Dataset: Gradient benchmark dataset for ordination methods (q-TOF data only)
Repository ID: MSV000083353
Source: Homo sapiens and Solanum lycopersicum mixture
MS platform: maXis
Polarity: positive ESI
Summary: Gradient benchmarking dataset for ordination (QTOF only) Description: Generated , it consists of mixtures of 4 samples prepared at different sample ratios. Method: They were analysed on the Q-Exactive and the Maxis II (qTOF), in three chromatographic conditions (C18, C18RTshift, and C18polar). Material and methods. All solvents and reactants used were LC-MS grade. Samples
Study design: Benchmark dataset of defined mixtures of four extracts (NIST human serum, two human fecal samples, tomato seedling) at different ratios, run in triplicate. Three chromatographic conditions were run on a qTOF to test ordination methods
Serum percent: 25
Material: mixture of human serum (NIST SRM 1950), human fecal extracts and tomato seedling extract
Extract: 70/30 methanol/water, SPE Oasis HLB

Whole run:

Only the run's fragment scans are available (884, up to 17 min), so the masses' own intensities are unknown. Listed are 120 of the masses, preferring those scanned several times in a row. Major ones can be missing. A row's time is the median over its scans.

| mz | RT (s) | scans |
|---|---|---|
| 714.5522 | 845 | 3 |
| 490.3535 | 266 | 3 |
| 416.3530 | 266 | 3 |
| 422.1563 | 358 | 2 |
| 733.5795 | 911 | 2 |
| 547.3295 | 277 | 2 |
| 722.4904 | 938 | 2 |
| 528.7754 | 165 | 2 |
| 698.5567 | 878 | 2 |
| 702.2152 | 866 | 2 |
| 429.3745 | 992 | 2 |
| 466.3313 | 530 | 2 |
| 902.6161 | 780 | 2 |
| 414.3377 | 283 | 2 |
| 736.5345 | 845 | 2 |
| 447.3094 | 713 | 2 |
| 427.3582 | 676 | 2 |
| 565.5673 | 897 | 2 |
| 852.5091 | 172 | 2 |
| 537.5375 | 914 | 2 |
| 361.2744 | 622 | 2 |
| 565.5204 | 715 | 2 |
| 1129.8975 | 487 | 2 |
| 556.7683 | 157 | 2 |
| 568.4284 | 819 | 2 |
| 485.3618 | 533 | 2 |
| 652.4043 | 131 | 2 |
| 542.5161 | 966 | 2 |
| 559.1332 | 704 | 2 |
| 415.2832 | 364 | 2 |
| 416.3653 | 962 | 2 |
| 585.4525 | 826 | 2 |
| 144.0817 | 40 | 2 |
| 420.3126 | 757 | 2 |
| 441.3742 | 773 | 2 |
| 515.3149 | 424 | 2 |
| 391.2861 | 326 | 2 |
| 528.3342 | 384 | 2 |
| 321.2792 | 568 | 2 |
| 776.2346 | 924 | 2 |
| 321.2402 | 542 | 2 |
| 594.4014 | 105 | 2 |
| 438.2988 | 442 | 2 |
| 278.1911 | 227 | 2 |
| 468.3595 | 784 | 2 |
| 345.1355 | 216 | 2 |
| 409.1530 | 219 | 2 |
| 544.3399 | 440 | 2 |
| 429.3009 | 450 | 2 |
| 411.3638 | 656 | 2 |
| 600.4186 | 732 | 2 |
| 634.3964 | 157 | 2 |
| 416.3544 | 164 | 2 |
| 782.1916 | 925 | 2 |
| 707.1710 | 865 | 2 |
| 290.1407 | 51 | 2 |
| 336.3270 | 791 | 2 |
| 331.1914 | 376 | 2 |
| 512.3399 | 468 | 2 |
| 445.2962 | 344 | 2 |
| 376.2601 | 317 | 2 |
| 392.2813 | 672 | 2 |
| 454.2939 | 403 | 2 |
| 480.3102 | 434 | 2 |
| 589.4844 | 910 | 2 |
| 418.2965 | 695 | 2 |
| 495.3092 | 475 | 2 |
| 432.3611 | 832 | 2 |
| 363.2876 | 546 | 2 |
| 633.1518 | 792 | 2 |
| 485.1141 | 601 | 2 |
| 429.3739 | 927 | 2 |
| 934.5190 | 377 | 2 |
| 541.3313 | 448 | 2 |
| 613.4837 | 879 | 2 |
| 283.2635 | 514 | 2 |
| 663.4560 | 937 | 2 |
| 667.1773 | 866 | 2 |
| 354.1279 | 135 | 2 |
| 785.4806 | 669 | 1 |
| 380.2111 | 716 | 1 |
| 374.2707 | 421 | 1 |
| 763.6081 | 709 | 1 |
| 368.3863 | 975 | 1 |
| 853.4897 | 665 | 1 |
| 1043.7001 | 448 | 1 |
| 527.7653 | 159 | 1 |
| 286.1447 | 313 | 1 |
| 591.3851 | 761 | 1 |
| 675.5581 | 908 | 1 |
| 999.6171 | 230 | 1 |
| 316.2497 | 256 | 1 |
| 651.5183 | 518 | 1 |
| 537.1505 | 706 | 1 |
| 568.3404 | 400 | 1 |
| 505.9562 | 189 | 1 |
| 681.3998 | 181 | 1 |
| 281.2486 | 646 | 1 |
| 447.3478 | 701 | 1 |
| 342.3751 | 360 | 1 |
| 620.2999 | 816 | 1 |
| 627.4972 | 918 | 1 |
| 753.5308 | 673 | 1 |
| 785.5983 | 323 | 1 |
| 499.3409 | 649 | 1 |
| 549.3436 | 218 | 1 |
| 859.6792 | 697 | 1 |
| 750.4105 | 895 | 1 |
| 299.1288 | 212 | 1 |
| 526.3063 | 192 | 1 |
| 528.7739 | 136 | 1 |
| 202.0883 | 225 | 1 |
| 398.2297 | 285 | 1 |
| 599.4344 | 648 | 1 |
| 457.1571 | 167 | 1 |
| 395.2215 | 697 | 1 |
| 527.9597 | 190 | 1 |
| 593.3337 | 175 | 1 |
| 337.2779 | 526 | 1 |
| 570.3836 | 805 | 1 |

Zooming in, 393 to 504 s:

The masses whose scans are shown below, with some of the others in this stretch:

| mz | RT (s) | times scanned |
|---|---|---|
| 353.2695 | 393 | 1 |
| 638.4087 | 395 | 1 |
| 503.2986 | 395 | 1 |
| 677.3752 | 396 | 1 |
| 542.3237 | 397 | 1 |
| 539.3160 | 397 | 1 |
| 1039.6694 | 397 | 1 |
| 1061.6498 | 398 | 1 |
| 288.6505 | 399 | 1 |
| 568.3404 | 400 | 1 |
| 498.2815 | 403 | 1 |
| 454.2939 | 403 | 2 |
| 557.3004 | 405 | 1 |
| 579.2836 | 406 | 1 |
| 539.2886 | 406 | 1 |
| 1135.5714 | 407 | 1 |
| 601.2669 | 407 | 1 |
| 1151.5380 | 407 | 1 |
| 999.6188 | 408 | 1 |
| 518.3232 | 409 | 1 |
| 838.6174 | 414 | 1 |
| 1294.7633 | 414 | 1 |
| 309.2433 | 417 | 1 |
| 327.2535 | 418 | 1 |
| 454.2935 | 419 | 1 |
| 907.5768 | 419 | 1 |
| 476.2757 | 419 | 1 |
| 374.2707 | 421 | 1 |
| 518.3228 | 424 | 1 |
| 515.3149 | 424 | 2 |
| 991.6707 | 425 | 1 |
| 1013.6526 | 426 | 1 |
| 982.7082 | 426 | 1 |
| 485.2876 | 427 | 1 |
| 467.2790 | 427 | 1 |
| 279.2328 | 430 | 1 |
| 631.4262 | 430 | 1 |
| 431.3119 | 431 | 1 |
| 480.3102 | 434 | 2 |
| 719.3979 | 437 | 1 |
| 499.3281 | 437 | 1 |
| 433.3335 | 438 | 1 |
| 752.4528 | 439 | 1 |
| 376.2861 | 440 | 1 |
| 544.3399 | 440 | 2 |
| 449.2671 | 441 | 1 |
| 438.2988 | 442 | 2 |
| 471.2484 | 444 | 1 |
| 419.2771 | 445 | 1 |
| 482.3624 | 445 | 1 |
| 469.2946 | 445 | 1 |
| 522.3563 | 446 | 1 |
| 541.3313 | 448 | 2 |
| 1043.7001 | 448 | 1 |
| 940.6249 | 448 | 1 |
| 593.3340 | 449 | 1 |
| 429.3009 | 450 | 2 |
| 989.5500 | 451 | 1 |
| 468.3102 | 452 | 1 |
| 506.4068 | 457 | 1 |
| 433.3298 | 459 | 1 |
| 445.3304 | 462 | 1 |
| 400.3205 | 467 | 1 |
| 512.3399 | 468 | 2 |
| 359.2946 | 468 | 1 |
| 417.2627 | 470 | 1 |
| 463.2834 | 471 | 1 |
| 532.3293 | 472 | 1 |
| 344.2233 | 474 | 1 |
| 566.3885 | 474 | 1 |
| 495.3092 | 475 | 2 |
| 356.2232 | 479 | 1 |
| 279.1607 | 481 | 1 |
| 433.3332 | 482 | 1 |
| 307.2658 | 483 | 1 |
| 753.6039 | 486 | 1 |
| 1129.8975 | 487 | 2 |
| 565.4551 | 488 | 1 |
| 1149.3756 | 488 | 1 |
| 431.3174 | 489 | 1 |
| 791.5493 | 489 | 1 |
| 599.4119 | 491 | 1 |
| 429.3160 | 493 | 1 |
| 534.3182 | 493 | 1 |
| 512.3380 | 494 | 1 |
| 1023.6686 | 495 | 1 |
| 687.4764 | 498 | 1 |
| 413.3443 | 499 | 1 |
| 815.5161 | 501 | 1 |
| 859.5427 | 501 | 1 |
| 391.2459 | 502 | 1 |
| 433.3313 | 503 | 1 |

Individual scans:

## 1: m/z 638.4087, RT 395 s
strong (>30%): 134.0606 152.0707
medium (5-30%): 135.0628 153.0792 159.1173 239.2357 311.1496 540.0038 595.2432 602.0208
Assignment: Tentative composition C38H56NO7+. A better scan would help confirm this. Confidence 0.79.
Structure candidates for C38H55NO7 [M+H]+, most likely first:
- CNc1ccccc1C(=O)OC1CC2(C)C(O)CC3(C)C4(C)CCC5C(C)(CO)C(O)CCC5(C)C4CC4OC43C2CC1(C)C=O (5%)
- CNc1ccccc1C(=O)OC1CC2(C)C(O)CC3(C)C(C(=O)CC4C5(C)CCC(O)C(C)(CO)C5CCC43C)C2CC1(C)C=O (5%)
- other (90%)
Annotated peaks:
- 311.1496: C16H23O6+
- 159.1173: C12H15+
- 153.0792: C8H11NO2+•
- 152.0707: C8H10NO2+
- 134.0606: C8H8NO+

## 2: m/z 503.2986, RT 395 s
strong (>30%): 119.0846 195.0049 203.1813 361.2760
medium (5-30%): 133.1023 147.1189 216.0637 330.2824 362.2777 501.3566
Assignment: Tentative composition C27H44NaO7+. Confidence 0.80.
Annotated peaks:
- 361.2760: C23H37O3+ (C4H7NaO4 lost)
- 216.0637: C9H12O6+•
- 133.1023: C10H13+

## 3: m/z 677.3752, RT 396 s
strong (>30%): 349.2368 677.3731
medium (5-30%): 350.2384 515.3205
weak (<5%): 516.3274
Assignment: Tentative composition C31H58NaO14+.
Annotated peaks:
- 677.3731: precursor
- 515.3205: C25H48NaO9+ (C6H10O5 lost)

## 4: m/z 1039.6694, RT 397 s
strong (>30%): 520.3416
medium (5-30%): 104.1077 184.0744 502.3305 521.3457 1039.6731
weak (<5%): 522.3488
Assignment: Tentative composition C52H101N2O14P2+. A better scan would help confirm this. Much of the strong signal is not assigned to this ion.

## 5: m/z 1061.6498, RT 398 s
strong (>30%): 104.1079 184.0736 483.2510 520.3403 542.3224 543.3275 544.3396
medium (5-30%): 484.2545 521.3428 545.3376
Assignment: Tentative composition C52H100N2NaO14P2+. Much of the strong signal is not assigned to this ion.

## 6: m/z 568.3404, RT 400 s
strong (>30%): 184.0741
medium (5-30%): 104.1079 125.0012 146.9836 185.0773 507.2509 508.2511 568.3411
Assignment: A weak lead: LPC 22:6, C30H50NO7P, [M+H]+. Confidence 0.63.
Annotated peaks:
- 184.0741: C5H15NO4P+
- 146.9836: C4H4O4P+
- 104.1079: C5H14NO+

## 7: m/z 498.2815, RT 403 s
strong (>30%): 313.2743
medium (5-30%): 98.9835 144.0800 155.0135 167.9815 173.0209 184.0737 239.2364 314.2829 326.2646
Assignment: A weak lead: LPS 16:0, C22H44NO9P, [M+H]+. Confidence 0.63.
Annotated peaks:
- 313.2743: C19H37O3+ (C3H8NO6P lost)
- 239.2364: C16H31O+
- 184.0737: C5H15NO4P+
- 173.0209: C3H10O6P+
- 98.9835: H4O4P+

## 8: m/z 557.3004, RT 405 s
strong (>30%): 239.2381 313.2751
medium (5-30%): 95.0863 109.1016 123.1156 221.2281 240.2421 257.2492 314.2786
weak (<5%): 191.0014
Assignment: A weak lead: SQMG 16:0, C25H48O11S, [M+H]+. Confidence 0.66.
Annotated peaks:
- 313.2751: C19H37O3+
- 257.2492: C16H33O2+
- 239.2381: C16H31O+
- 221.2281: C16H29+
- 191.0014: C6H7O5S+
- 109.1016: C8H13+
- 95.0863: C7H11+

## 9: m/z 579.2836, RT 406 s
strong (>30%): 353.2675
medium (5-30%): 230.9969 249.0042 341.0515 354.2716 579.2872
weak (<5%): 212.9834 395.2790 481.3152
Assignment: Appears at about the same time as scan 8, and together they fit one molecule, C25H48O11S, as [M+H]+ there and [M+Na]+ here. A weak lead: SQMG 16:0, C25H48O11S, [M+Na]+. Confidence 0.59.
Annotated peaks:
- 579.2872: precursor
- 341.0515: C9H18NaO10S+
- 230.9969: C8H7O6S+

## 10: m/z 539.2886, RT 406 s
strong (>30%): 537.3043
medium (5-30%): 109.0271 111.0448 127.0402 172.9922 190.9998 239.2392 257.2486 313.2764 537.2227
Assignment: Composition C25H47O10S+; not identified further. Another ion of the same compound would help confirm this.

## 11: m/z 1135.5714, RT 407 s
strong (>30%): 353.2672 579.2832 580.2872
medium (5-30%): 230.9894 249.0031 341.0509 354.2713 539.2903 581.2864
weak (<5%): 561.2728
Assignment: Appears at about the same time as scan 8, and together they fit one molecule, C25H48O11S, as [M+H]+ there and [2M+Na]+ here. So this ion is probably C50H96NaO22S2+.

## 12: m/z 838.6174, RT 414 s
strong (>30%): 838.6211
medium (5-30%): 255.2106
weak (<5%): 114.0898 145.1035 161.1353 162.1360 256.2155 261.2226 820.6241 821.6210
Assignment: Unassigned.

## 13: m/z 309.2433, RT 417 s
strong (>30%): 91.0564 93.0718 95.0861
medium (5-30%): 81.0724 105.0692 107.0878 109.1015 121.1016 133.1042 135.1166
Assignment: Composition C19H33O3+; not identified further. A better scan would help confirm this. Confidence 0.98.
Annotated peaks:
- 135.1166: C10H15+ (C9H18O3 lost)
- 121.1016: C9H13+ (C10H20O3 lost)
- 109.1015: C8H13+
- 105.0692: C8H9+
- 95.0861: C7H11+

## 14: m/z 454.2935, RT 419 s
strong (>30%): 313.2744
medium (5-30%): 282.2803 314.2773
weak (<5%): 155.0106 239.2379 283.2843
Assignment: Lipid: LPE 16:0 (C21H44NO7P, [M+H]+). The spectrum gives chain length, not branching or attachment site.
Annotated peaks:
- 313.2744: C19H37O3+ (C2H8NO4P lost)
- 282.2803: C18H36NO+ (C3H9O6P lost)
- 155.0106: C3H8O5P+

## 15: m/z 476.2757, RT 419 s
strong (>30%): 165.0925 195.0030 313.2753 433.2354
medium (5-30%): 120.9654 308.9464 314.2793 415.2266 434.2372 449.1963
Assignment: Comes out with scan 14, and the two masses fit one molecule, C21H44NO7P, as [M+H]+ there and [M+Na]+ here. A weak lead: LPE 16:0, C21H44NO7P, [M+Na]+. Confidence 0.56.
Annotated peaks:
- 433.2354: C19H39NaO7P+ (C2H5N lost)
- 313.2753: C19H37O3+ (C2H7NNaO4P lost)
- 195.0030: C3H9NaO6P+

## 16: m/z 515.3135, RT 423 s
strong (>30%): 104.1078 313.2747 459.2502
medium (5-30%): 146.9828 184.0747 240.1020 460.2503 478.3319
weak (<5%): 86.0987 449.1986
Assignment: Losses from the precursor: C4H8 to 459.2502. By mass alone: 104.1078 C5H14NO+. Often a marker: 104.1078 (choline); isomers are possible.

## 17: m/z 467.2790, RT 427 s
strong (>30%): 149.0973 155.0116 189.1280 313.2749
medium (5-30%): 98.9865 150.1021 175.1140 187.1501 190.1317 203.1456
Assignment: Tentative composition C22H44O8P+. Another ion of the same compound would help confirm this. Confidence 0.82.
Annotated peaks:
- 313.2749: C19H37O3+ (C3H7O5P lost)
- 189.1280: C13H17O+
- 155.0116: C3H8O5P+
- 149.0973: C10H13O+

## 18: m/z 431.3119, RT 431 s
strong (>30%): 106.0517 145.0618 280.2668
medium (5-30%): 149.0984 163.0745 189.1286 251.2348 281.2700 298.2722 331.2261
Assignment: Composition C22H43N2O6+; not identified further. A better scan would help confirm this.

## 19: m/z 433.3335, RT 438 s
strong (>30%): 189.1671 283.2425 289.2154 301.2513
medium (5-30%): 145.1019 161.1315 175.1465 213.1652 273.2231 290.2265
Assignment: C27H45O4+; most likely C27H44O4 as [M+H]+. No structure assigned. A better scan would help confirm this. Confidence 0.89.
Annotated peaks:
- 289.2154: C19H29O2+ (C8H16O2 lost)
- 283.2425: C21H31+ (C6H14O4 lost)
- 273.2231: C19H29O+ (C8H16O3 lost)
- 213.1652: C16H21+
- 145.1019: C11H13+

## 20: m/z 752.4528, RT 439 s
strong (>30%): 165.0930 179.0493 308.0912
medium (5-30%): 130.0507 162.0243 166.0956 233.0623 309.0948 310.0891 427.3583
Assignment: C39H66N3O9S+; most likely C39H65N3O9S as [M+H]+. No structure assigned. Confidence 0.80.
Annotated peaks:
- 427.3583: C29H47O2+
- 162.0243: C8H6N2S+•
- 130.0507: C5H8NO3+

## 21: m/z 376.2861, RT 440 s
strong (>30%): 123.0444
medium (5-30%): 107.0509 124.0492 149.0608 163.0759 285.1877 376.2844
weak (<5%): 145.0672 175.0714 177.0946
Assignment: Tentative composition C23H38NO3+. A better scan would help confirm this. Confidence 0.89.
Annotated peaks:
- 376.2844: precursor
- 163.0759: C10H11O2+
- 149.0608: C9H9O2+
- 123.0444: C7H7O2+

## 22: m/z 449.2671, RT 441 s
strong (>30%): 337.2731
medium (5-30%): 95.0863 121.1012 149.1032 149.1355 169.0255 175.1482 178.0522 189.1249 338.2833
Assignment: Tentatively CCCCCC=CCC=CCCCCCCCC(=O)OCC(O)COP(=O)(O)OC or a related isomer (C22H41O7P, [M+H]+). Confidence 0.61. Class: Glycerophospholipids.
Annotated peaks:
- 337.2731: C21H37O3+ (CH5O4P lost)
- 175.1482: C13H19+
- 169.0255: C4H10O5P+
- 121.1012: C9H13+
- 95.0863: C7H11+

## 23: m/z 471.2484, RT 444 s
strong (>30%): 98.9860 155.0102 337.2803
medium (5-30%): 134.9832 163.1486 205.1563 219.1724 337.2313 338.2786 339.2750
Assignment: Elutes with scan 22, and together they fit one molecule, C22H41O7P, as [M+H]+ there and [M+Na]+ here. So this ion is probably C22H41NaO7P+.
Structure candidates for C22H41O7P [M+Na]+, most likely first:
- CCCCCC=CCC=CCCCCCCCC(=O)OCC(O)COP(=O)(O)OC (45%)
- CCCCCC=CCC=CCCCCCCCC(=O)OC(CO)COP(=O)(O)OC (in silico) (5%)
- other (50%)
Annotated peaks:
- 219.1724: C13H24NaO+
- 205.1563: C12H22NaO+
- 163.1486: C12H19+

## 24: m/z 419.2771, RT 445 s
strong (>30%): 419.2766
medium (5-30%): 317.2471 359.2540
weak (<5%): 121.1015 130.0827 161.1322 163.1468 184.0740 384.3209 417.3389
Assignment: By mass alone: 161.1322 C12H17+, 121.1015 C9H13+.

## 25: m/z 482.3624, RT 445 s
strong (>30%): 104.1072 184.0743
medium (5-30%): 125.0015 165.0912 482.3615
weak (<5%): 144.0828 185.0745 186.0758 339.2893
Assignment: A weak lead: LPC O-16:0, C24H52NO6P, [M+H]+. Confidence 0.61.
Annotated peaks:
- 482.3615: precursor
- 339.2893: C21H39O3+
- 184.0743: C5H15NO4P+
- 165.0912: C10H13O2+
- 104.1072: C5H14NO+

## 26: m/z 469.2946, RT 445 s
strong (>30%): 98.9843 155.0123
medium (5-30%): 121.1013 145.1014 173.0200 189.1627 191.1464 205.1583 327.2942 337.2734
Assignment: Tentative composition C22H46O8P+. A better scan would help confirm this.

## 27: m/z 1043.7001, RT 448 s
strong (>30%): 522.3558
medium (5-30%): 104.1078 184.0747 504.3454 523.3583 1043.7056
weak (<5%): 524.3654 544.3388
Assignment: Composition C52H105N2O14P2+; not identified further. Much of the strong signal is not assigned to this ion.

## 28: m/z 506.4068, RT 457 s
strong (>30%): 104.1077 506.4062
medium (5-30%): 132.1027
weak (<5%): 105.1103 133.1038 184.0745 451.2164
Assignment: By mass alone: 132.1027 C6H14NO2+, 104.1077 C5H14NO+. Often a marker: 104.1077 (choline); isomers are possible. Tentative formulas, best first: C27H56NO7+, score 0.52.

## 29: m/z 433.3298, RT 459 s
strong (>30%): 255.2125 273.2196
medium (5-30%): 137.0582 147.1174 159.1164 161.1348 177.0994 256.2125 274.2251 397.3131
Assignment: Tentative composition C27H45O4+. A better scan would help confirm this. Confidence 0.66.
Structure candidates for C27H44O4 [M+H]+, most likely first:
- Gitogenin, CC1CCC2(OC1)OC1CC3C4CCC5CC(O)C(O)CC5(C)C4CCC3(C)C1C2C (25%)
- Rockogenin, CC1CCC2(OC1)OC1CC3C4CCC5CC(O)CCC5(C)C4CC(O)C3(C)C1C2C (4%)
- Chlorogenin, CC1CCC2(OC1)OC1CC3C4CC(O)C5CC(O)CCC5(C)C4CCC3(C)C1C2C (3%)
- 5beta-spirostan-1beta,3alpha-diol, CC1CCC2(OC1)OC1CC3C4CCC5CC(O)CC(O)C5(C)C4CCC3(C)C1C2C (3%)
- other (65%)
Annotated peaks:
- 397.3131: C27H41O2+ (2 H2O lost)
- 255.2125: C19H27+ (C8H18O4 lost)
- 159.1164: C12H15+
- 147.1174: C11H15+

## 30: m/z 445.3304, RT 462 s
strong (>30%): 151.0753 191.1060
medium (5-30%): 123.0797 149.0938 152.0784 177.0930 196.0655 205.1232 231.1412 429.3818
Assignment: C28H45O4+; most likely C28H44O4 as [M+H]+. No structure assigned. A better scan would help confirm this. Confidence 0.70.
Annotated peaks:
- 205.1232: C13H17O2+
- 191.1060: C12H15O2+
- 151.0753: C9H11O2+

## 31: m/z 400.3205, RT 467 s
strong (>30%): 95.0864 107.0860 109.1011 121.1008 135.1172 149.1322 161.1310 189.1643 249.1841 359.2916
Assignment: Composition C26H42NO2+; not identified further. Confidence 0.93. Class: Steroids and steroid derivatives. A better scan would help confirm this.
Annotated peaks:
- 249.1841: C16H25O2+ (C10H17N lost)
- 189.1643: C14H21+
- 149.1322: C11H17+
- 135.1172: C10H15+
- 121.1008: C9H13+
- 109.1011: C8H13+
- 107.0860: C8H11+
- 95.0864: C7H11+

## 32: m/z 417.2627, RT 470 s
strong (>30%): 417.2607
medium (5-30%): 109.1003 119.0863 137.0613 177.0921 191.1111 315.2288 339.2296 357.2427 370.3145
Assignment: Tentative composition C23H38NaO5+.

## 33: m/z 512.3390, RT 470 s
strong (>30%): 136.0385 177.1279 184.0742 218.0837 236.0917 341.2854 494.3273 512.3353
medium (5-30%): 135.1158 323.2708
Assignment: Losses from the precursor: H2O to 494.3273.

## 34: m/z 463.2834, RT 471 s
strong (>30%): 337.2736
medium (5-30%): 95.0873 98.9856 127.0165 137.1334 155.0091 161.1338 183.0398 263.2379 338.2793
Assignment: Tentatively CCCCCC=CCC=CCCCCCCCC(=O)OCC(O)COP(=O)(O)OCC or a related isomer (C23H43O7P, [M+H]+). Another ion of the same compound would help confirm this. Confidence 0.56.
Annotated peaks:
- 337.2736: C21H37O3+ (C2H7O4P lost)
- 263.2379: C18H31O+
- 161.1338: C12H17+
- 137.1334: C10H17+
- 127.0165: C2H8O4P+

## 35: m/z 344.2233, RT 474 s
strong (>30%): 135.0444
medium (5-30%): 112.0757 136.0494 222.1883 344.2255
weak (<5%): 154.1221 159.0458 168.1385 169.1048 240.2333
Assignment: Tentative formulas, best first: C21H30NO3+, score 0.63. Top candidate: [M+H]+ of C21H29NO3. Assuming C21H30NO3+: fragment formulas: 154.1221 C9H16NO+, 135.0444 C8H7O2+, 112.0757 C6H10NO+. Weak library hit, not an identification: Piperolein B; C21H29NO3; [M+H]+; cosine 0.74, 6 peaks.

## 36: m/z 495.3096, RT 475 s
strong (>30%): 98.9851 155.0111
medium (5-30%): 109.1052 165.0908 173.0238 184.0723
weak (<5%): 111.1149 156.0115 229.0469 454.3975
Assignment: Tentative composition C24H48O8P+. Confidence 0.57.
Annotated peaks:
- 165.0908: C10H13O2+
- 155.0111: C3H8O5P+
- 98.9851: H4O4P+

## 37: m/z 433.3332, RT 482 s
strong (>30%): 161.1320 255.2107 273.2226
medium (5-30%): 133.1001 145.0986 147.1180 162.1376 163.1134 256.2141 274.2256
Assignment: Tentative composition C27H45O4+. A better scan would help confirm this. Confidence 0.73.
Structure candidates for C27H44O4 [M+H]+, most likely first:
- Gitogenin, CC1CCC2(OC1)OC1CC3C4CCC5CC(O)C(O)CC5(C)C4CCC3(C)C1C2C (8%)
- 5beta-spirostan-1beta,3alpha-diol, CC1CCC2(OC1)OC1CC3C4CCC5CC(O)CC(O)C5(C)C4CCC3(C)C1C2C (6%)
- Rockogenin, CC1CCC2(OC1)OC1CC3C4CCC5CC(O)CCC5(C)C4CC(O)C3(C)C1C2C (3%)
- Digalogenin, CC1CCC2(OC1)OC1C(O)C3C4CCC5CC(O)CCC5(C)C4CCC3(C)C1C2C (3%)
- Chlorogenin, CC1CCC2(OC1)OC1CC3C4CC(O)C5CC(O)CCC5(C)C4CCC3(C)C1C2C (3%)
- other (77%)
Annotated peaks:
- 273.2226: C19H29O+ (C8H16O3 lost)
- 255.2107: C19H27+ (C8H18O4 lost)
- 161.1320: C12H17+
- 147.1180: C11H15+

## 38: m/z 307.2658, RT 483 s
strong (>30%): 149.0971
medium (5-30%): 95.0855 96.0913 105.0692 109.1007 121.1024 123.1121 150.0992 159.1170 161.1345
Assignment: Tentative composition C20H35O2+. A better scan would help confirm this. Confidence 0.77.
Annotated peaks:
- 159.1170: C12H15+
- 149.0971: C10H13O+ (C10H22O lost)
- 109.1007: C8H13+ (C12H22O2 lost)
- 105.0692: C8H9+
- 95.0855: C7H11+

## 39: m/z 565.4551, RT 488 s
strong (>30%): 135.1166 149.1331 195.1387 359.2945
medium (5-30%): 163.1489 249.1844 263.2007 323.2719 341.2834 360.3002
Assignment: By mass alone: 163.1489 C12H19+, 149.1331 C11H17+, 135.1166 C10H15+.

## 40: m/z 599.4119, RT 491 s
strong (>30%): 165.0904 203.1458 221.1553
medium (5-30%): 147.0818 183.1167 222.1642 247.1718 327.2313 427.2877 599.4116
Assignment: Tentative composition C40H55O4+. Confidence 0.75. Class: Prenol lipids. A better scan would help confirm this.
Annotated peaks:
- 599.4116: precursor
- 427.2877: C27H39O4+ (C13H16 lost)
- 327.2313: C22H31O2+
- 221.1553: C14H21O2+
- 183.1167: C14H15+
- 165.0904: C10H13O2+

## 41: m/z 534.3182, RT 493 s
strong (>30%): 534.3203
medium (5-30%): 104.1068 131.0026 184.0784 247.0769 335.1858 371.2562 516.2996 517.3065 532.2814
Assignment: Composition C26H49NO8P+; not identified further. A better scan would help confirm this.

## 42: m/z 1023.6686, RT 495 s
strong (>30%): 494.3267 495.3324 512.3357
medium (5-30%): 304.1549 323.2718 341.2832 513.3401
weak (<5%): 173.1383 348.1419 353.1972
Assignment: Tentative composition C62H91N2O10+. Confidence 0.90. Class: Steroids and steroid derivatives.
Annotated peaks:
- 494.3267: C31H44NO4+
- 353.1972: C19H29O6+
- 341.2832: C24H37O+
- 323.2718: C19H35N2O2+
- 304.1549: C17H22NO4+

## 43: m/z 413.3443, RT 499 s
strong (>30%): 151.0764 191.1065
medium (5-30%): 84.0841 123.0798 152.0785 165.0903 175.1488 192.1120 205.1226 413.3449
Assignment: Tentatively CC(C)=CCCC(C)CCCC(C)=CCCC1(C)CCc2cc(O)c(C)c(C)c2O1 or a related isomer (C28H44O2, [M+H]+). Confidence 0.50. Class: Prenol lipids. A better scan would help confirm this.
Structure candidates for C28H44O2 [M+H]+, most likely first:
- CC(C)=CCCC(C)CCCC(C)=CCCC1(C)CCc2cc(O)c(C)c(C)c2O1 (28%)
- CC(=CCCC1(C)CCc2c(C)c(O)cc(C)c2O1)CCC=C(C)CCCC(C)C (16%)
- C=CC(C(C)CCC=C(C)CCCC(C)C)C1(C)CCc2c(C)c(O)cc(C)c2O1 (3%)
- other (53%)
Annotated peaks:
- 413.3449: precursor
- 205.1226: C13H17O2+
- 191.1065: C12H15O2+
- 175.1488: C13H19+
- 151.0764: C9H11O2+
- 123.0798: C8H11O+

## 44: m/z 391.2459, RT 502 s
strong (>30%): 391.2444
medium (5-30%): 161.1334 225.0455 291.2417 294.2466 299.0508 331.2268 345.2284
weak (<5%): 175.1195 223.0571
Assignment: Tentative composition C21H36NaO5+.

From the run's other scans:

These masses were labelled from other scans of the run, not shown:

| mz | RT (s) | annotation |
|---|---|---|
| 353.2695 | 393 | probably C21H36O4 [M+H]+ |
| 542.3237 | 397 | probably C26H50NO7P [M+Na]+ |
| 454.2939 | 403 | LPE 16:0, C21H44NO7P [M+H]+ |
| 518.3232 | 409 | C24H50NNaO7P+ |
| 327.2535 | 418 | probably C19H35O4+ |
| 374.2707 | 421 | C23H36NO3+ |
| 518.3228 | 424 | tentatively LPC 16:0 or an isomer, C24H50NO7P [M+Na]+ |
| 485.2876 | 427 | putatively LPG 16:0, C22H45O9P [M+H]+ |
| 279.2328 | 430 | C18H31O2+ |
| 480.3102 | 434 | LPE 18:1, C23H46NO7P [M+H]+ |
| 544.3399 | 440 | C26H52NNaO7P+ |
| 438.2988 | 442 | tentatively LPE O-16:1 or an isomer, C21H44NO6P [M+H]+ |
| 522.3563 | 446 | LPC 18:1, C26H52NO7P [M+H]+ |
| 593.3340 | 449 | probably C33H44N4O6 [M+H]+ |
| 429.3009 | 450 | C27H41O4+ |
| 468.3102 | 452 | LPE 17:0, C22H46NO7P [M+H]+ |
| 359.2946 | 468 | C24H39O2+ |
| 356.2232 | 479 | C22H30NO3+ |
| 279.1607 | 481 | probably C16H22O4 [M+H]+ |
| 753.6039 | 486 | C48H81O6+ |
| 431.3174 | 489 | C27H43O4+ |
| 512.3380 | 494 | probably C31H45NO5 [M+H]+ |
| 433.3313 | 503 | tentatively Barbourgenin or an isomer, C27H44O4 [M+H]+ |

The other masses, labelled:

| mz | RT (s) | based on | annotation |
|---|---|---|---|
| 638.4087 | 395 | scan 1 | tentatively C38H56NO7+ |
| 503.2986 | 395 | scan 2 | tentatively C27H44NaO7+ |
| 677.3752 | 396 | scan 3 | tentatively C31H58NaO14+ |
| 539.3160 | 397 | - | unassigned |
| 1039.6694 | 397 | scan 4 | tentatively C52H101N2O14P2+ (the spectrum may be mixed) |
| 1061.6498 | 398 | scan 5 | tentatively C52H100N2NaO14P2+ (the spectrum may be mixed) |
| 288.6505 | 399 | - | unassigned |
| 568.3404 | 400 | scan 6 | tentatively LPC 22:6, C30H50NO7P [M+H]+ |
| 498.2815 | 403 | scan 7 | tentatively LPS 16:0, C22H44NO9P [M+H]+ |
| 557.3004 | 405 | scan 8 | tentatively SQMG 16:0, C25H48O11S [M+H]+ |
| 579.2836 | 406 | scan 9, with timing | probably [M+Na]+ of the molecule that gives 557.3004 (tentatively SQMG 16:0) |
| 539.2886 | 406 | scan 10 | probably C25H47O10S+ |
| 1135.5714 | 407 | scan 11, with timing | probably [2M+Na]+ of the molecule that gives 557.3004 (tentatively SQMG 16:0) |
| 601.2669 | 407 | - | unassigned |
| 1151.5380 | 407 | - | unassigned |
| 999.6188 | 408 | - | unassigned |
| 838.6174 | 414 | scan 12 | unassigned |
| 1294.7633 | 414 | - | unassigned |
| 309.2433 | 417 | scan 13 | probably C19H33O3+ |
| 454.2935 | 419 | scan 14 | LPE 16:0, C21H44NO7P [M+H]+ |
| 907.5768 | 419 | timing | probably [2M+H]+ of the molecule that gives 454.2935 (LPE 16:0) |
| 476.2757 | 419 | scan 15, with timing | probably [M+Na]+ of the molecule that gives 454.2935 (LPE 16:0) |
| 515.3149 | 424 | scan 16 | unassigned |
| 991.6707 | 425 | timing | probably [2M+H]+ of the molecule that gives 518.3228 (tentatively LPC 16:0 or an isomer) |
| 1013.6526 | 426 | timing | probably [2M+Na]+ of the molecule that gives 518.3228 (tentatively LPC 16:0 or an isomer) |
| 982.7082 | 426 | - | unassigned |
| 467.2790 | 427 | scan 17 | tentatively C22H44O8P+ |
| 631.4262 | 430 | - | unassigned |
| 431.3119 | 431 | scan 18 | probably C22H43N2O6+ |
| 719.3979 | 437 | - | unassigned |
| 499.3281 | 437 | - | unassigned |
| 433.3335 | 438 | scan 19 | probably C27H44O4 [M+H]+ |
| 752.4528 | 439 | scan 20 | probably C39H65N3O9S [M+H]+ |
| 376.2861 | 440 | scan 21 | tentatively C23H38NO3+ |
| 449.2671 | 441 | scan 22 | tentatively CCCCCC=CCC=CCCCCCCCC(=O)OCC(O)COP(=O)(O)OC or an isomer, C22H41O7P [M+H]+ |
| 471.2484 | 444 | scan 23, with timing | probably [M+Na]+ of the molecule that gives 449.2671 (tentatively CCCCCC=CCC=CCCCCCCCC(=O)OCC(O)COP(=O)(O)OC or an isomer) |
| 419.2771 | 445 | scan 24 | unassigned |
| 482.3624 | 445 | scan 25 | tentatively LPC O-16:0, C24H52NO6P [M+H]+ |
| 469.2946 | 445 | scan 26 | tentatively C22H46O8P+ |
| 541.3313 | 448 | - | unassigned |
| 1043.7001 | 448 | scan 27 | probably C52H105N2O14P2+ (the spectrum may be mixed) |
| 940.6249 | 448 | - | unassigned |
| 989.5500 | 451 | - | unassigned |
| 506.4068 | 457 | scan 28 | unassigned |
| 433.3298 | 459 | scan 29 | tentatively C27H45O4+ |
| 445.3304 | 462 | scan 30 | probably C28H44O4 [M+H]+ |
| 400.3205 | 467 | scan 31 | probably C26H42NO2+ |
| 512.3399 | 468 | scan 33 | unassigned |
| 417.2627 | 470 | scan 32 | tentatively C23H38NaO5+ |
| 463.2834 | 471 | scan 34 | tentatively CCCCCC=CCC=CCCCCCCCC(=O)OCC(O)COP(=O)(O)OCC or an isomer, C23H43O7P [M+H]+ |
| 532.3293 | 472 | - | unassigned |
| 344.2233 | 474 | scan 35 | unassigned |
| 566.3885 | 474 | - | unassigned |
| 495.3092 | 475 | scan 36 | tentatively C24H48O8P+ |
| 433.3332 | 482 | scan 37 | tentatively C27H45O4+ |
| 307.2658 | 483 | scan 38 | tentatively C20H35O2+ |
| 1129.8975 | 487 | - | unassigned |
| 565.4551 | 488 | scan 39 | unassigned |
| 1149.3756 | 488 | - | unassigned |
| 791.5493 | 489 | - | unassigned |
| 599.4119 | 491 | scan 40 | tentatively C40H55O4+ |
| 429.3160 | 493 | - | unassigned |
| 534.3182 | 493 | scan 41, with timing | probably C26H49NO8P+, though it may just be [M+Na]+ of the molecule that gives 512.3380 (C31H45NO5) |
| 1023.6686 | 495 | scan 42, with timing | probably [2M+H]+ of the molecule that gives 512.3380 (C31H45NO5) |
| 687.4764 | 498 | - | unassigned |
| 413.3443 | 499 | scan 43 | tentatively CC(C)=CCCC(C)CCCC(C)=CCCC1(C)CCc2cc(O)c(C)c(C)c2O1 or an isomer, C28H44O2 [M+H]+ |
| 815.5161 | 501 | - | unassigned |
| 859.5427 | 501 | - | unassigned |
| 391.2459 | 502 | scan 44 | tentatively C21H36NaO5+ |

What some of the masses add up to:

- At 405 s, 3 masses probably come from one molecule, tentatively SQMG 16:0 (C25H48O11S): 557.3004 [M+H]+, 579.2836 [M+Na]+ and 1135.5714 [2M+Na]+.
- At 419 s, 3 masses probably come from one molecule, LPE 16:0 (C21H44NO7P): 454.2935 [M+H]+, 476.2757 [M+Na]+ and 907.5768 [2M+H]+.
- At 424 s, 3 masses probably come from one molecule, tentatively LPC 16:0 or an isomer (C24H50NO7P): 518.3228 [M+Na]+, 991.6707 [2M+H]+ and 1013.6526 [2M+Na]+.
- At 441 s, 2 masses probably come from one molecule, tentatively CCCCCC=CCC=CCCCCCCCC(=O)OCC(O)COP(=O)(O)OC or an isomer (C22H41O7P): 449.2671 [M+H]+ and 471.2484 [M+Na]+.
- At 494 s, 2 masses probably come from one molecule, C31H45NO5: 512.3380 [M+H]+ and 1023.6686 [2M+H]+.